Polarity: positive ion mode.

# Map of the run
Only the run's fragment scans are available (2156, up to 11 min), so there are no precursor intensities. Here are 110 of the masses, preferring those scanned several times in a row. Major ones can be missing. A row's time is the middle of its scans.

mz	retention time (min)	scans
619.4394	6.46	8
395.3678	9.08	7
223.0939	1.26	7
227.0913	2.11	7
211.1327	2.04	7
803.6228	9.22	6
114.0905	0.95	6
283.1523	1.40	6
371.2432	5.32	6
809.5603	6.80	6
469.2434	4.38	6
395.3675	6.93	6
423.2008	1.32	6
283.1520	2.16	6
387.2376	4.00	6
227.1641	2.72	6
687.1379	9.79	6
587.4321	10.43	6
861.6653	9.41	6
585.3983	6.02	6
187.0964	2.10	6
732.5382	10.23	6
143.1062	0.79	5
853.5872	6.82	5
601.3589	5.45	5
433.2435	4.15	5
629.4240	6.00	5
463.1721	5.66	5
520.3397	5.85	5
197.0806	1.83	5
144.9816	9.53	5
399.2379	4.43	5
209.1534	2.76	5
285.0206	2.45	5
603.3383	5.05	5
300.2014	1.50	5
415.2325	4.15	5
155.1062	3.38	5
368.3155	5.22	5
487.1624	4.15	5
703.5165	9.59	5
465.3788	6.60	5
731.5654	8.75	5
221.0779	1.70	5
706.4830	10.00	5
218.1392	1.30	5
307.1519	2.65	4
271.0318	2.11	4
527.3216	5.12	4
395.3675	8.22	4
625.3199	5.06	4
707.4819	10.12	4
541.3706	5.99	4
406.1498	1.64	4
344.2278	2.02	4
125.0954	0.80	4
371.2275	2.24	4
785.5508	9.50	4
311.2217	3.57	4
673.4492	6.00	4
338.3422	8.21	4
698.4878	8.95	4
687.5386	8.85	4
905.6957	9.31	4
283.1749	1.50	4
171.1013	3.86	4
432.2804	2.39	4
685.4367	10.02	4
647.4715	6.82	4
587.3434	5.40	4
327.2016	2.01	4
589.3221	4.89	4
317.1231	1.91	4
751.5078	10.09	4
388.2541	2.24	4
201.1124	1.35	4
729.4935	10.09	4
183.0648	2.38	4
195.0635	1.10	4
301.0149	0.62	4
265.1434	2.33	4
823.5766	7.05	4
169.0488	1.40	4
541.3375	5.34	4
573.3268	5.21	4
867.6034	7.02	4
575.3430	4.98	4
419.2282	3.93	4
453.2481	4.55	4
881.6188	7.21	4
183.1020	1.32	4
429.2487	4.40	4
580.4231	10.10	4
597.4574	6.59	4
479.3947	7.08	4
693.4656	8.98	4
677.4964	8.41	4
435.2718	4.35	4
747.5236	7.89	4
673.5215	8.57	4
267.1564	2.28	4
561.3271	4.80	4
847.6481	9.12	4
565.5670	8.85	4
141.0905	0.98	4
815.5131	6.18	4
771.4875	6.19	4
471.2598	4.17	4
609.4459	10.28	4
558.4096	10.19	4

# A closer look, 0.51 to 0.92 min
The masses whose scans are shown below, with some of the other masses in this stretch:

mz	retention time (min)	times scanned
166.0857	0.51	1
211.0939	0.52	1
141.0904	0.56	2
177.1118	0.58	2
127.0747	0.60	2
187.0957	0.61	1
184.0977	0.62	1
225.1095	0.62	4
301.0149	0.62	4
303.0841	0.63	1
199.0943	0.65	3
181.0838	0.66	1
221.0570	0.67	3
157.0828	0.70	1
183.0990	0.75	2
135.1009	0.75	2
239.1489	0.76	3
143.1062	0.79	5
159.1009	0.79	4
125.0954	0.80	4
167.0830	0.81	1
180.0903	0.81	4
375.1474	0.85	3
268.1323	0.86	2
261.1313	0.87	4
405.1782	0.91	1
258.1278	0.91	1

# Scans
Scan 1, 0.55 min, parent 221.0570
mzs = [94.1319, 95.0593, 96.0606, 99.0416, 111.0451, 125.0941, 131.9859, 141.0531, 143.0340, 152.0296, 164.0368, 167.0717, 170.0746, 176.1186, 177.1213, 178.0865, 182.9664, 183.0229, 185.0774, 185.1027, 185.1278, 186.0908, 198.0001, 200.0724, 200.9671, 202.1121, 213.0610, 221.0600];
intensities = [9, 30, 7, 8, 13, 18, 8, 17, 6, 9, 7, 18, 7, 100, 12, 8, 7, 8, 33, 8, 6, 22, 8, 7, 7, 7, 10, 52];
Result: Small ions: 95.0593 C5H7N2+.

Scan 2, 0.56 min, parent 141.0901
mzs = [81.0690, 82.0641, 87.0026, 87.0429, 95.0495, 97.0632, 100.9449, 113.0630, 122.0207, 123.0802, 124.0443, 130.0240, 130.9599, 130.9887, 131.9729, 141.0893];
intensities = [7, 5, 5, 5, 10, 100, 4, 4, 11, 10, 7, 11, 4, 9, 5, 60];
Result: Small ions: 123.0802 C8H11O+, 95.0495 C6H7O+, 81.0690 C6H9+.

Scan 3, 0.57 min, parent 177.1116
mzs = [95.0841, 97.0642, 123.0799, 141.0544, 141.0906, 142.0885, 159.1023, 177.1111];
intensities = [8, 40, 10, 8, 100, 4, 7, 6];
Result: C8H17O4+; most likely C8H16O4 as [M+H]+. No structure assigned. A better scan would help confirm this.

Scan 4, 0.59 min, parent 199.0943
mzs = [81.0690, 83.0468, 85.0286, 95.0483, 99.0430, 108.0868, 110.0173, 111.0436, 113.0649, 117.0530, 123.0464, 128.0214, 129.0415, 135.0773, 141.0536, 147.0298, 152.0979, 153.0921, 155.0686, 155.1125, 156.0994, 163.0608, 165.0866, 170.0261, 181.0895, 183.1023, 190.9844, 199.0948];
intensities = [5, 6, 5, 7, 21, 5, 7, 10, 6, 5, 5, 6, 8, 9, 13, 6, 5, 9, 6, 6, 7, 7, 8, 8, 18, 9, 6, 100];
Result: Comes out with scan 3, and together they fit one molecule, C8H16O4, as [M+H]+ there and [M+Na]+ here. So this ion is probably C8H16NaO4+.

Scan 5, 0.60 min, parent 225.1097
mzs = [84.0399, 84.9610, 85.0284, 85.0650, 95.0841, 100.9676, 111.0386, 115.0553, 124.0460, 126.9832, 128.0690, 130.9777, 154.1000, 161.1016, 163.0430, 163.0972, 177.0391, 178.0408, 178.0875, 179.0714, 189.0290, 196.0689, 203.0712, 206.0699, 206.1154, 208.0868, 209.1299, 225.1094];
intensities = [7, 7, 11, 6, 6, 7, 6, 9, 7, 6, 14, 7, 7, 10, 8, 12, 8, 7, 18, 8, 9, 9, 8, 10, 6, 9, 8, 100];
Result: Small ions: 163.0972 C8H11N4+, 85.0650 C5H9O+, 85.0284 C4H5O2+.

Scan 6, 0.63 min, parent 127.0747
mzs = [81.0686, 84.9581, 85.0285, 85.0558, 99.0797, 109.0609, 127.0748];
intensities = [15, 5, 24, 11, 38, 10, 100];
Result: Assigned ions: 99.0797 C6H11O+, 85.0285 C4H5O2+. C7H11O2+; most likely C7H10O2 as [M+H]+. No structure assigned.

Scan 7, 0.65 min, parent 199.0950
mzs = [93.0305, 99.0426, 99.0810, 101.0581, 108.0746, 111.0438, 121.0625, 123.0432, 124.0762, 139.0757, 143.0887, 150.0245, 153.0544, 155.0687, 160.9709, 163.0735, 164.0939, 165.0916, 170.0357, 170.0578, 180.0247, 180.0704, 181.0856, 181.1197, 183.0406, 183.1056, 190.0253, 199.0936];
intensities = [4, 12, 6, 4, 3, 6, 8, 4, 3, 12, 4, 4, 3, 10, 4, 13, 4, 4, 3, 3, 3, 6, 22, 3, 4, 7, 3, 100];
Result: Comes out with scan 3, and the two masses fit one molecule, C8H16O4, as [M+H]+ there and [M+Na]+ here. So this ion is probably C8H16NaO4+.

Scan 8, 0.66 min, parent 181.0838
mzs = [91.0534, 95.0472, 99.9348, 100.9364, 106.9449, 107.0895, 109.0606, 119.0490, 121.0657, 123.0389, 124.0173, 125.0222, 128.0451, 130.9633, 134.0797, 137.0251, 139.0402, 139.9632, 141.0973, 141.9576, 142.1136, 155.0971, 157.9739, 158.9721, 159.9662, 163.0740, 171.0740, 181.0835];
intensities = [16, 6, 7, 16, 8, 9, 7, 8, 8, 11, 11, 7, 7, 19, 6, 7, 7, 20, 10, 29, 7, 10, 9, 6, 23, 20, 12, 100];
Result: Best ion formula, uncertain: C8H14NaO3+. Another ion of the same compound would help confirm this.

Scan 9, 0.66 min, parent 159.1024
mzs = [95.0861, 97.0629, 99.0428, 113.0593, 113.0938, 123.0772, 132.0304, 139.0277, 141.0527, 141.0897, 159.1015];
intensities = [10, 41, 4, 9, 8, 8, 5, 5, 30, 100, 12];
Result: Best ion formula, uncertain: C8H15O3+. A better scan would help confirm this.

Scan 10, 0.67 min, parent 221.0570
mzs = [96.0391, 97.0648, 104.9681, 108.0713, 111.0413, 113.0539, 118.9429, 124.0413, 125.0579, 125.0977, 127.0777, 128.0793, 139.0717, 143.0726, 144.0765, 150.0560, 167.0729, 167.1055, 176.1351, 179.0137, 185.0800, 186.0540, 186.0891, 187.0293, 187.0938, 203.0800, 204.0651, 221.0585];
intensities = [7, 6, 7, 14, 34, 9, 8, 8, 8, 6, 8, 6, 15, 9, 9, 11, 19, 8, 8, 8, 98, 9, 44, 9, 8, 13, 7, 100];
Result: Losses from the precursor: HCl to 185.0800. Small ions: 97.0648 C6H9O+.

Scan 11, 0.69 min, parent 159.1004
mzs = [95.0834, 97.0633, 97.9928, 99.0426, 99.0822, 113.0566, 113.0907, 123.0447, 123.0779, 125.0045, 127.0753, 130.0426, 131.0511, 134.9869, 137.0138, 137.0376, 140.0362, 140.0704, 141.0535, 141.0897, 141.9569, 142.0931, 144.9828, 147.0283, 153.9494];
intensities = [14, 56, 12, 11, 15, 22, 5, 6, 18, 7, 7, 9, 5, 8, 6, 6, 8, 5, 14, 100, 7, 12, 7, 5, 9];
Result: Losses from the precursor: H2O to 141.0897, 2 H2O to 123.0779, CH2O2 + H2O to 95.0834. Small ions: 127.0753 C7H11O2+.

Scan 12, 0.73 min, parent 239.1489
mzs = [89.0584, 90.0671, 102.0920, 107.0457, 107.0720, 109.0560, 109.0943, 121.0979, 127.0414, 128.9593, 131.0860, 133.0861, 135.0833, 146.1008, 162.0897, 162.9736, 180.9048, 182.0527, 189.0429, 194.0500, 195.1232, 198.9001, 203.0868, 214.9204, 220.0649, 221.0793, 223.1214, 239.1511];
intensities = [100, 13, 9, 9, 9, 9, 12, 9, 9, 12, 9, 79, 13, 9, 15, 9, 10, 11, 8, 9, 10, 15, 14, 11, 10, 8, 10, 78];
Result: Small ions: 133.0861 C6H13O3+.

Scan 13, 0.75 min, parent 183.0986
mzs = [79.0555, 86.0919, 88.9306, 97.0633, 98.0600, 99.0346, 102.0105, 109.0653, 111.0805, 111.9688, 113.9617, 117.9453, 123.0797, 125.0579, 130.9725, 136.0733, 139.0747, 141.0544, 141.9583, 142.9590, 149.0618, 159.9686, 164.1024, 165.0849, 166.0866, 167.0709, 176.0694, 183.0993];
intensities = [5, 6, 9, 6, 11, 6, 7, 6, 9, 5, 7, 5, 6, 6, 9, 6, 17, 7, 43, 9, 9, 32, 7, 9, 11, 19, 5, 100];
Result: Likely inorganic or metal-containing ion. A better scan would help confirm this.

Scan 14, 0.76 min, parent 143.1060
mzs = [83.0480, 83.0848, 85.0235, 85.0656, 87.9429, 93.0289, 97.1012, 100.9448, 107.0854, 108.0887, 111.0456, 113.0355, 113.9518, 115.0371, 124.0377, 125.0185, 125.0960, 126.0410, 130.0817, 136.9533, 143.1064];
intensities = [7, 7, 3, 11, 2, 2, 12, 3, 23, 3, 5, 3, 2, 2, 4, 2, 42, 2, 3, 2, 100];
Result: C8H15O2+; most likely C8H14O2 as [M+H]+. No structure assigned. A better scan would help confirm this.
Ranked candidates for C8H14O2 [M+H]+: CCCC1CCCC(=O)O1 (0.25) | gamma-Octanolactone, CCCCC1CCC(=O)O1 (0.07) | 4-butyl-2-methylidene-1,3-dioxolane, C=C1OCC(CCCC)O1 (0.05) | other (0.63)

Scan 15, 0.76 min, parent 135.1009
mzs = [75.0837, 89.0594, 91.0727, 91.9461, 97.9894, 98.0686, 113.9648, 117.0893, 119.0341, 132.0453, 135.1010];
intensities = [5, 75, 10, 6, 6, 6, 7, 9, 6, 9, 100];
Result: C6H15O3+; most likely C6H14O3 as [M+H]+. No structure assigned. A better scan would help confirm this.
Ranked candidates for C6H14O3 [M+H]+: 2-(2-Ethoxyethoxy)ethanol, CCOCCOCCO (0.29) | other (0.71)

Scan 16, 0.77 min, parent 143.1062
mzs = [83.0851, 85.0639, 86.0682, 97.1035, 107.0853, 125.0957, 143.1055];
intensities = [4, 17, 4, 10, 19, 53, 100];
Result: C8H15O2+; most likely C8H14O2 as [M+H]+. No structure assigned. A better scan would help confirm this.
Ranked candidates for C8H14O2 [M+H]+: CCCC1CCCC(=O)O1 (0.07) | gamma-Octanolactone, CCCCC1CCC(=O)O1 (0.03) | 4-hydroxy-6-methylhept-3-en-2-one, CC(=O)C=C(O)CC(C)C (0.03) | other (0.87)

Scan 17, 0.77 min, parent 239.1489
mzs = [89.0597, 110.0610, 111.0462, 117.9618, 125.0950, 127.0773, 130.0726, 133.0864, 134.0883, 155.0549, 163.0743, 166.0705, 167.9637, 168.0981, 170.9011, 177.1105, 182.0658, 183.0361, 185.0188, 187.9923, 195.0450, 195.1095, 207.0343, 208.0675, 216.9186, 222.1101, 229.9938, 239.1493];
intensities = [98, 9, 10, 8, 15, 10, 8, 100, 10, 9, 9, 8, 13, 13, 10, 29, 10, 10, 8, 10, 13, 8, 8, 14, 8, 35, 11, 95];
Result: Fragments: 155.0549 C4H11O6+, 133.0864 C6H13O3+, 125.0950 C8H13O+, 89.0597 C4H9O2+. [M+H]+ of C10H22O6; a weak lead is pentaethylene glycol, OCCOCCOCCOCCOCCO or something close to it.
Ranked candidates for C10H22O6 [M+H]+: pentaethylene glycol, OCCOCCOCCOCCOCCO (0.43) | other (0.57)

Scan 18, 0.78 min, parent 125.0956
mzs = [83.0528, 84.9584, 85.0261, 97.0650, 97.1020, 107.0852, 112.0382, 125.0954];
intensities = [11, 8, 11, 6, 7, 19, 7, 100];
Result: Elutes with scan 14, and the two masses fit one molecule, C8H14O2, as [M+H]+ there and [M+H-H2O]+ here. So this ion is probably C8H13O+.

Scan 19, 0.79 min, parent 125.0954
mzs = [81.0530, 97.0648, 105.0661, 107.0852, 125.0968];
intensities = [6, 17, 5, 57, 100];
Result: Comes out with scan 14, and the two masses fit one molecule, C8H14O2, as [M+H]+ there and [M+H-H2O]+ here. So this ion is probably C8H13O+.

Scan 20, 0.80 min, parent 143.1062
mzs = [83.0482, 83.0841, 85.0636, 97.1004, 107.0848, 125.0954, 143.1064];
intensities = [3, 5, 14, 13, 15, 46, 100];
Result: Fragment formulas: 125.0954 C8H13O+, 107.0848 C8H11+, 97.1004 C7H13+, 85.0636 C5H9O+, 83.0482 C5H7O+. C8H15O2+; most likely C8H14O2 as [M+H]+. No structure assigned.

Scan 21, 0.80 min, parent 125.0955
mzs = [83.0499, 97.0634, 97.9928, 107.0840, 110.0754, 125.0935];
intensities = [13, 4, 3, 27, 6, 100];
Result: Comes out with scan 14, and the two masses fit one molecule, C8H14O2, as [M+H]+ there and [M+H-H2O]+ here. Without that clue: Losses from the precursor: H2O to 107.0840, C2H4 to 97.0634.

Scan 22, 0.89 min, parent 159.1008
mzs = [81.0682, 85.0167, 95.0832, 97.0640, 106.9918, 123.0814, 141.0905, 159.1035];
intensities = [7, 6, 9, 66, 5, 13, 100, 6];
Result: C8H15O3+; most likely C8H14O3 as [M+H]+. No structure assigned. A better scan would help confirm this.

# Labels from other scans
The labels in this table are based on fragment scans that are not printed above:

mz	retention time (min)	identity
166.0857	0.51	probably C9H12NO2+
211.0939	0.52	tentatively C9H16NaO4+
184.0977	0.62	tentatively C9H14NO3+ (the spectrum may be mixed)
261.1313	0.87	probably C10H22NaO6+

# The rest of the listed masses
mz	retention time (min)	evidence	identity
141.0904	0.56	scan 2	unassigned
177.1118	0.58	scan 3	probably C8H16O4 [M+H]+
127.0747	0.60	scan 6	probably C7H10O2 [M+H]+
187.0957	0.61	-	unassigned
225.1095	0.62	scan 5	unassigned
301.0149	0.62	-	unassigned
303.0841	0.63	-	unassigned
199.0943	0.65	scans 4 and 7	tentatively C8H16NaO4+
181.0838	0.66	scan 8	tentatively C8H14NaO3+
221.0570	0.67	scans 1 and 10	unassigned
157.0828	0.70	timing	probably [M+Na]+ of the molecule that gives 135.1009 (C6H14O3)
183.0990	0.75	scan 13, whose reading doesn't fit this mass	unassigned
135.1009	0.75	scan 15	probably C6H14O3 [M+H]+
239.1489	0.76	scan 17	tentatively pentaethylene glycol or an isomer, C10H22O6 [M+H]+, usually a lab contaminant
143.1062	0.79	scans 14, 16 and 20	probably C8H14O2 [M+H]+
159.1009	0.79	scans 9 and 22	probably C8H14O3 [M+H]+
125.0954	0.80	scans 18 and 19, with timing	probably [M+H-H2O]+ of the molecule that gives 143.1062 (C8H14O2)
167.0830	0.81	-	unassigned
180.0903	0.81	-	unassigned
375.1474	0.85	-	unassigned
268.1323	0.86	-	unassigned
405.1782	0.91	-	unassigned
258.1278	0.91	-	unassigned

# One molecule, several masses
- At 0.75 min, 2 masses probably come from one molecule, C6H14O3: 135.1009 [M+H]+ and 157.0828 [M+Na]+.
- At 0.79 min, 2 masses probably come from one molecule, C8H14O2: 143.1062 [M+H]+ and 125.0954 [M+H-H2O]+.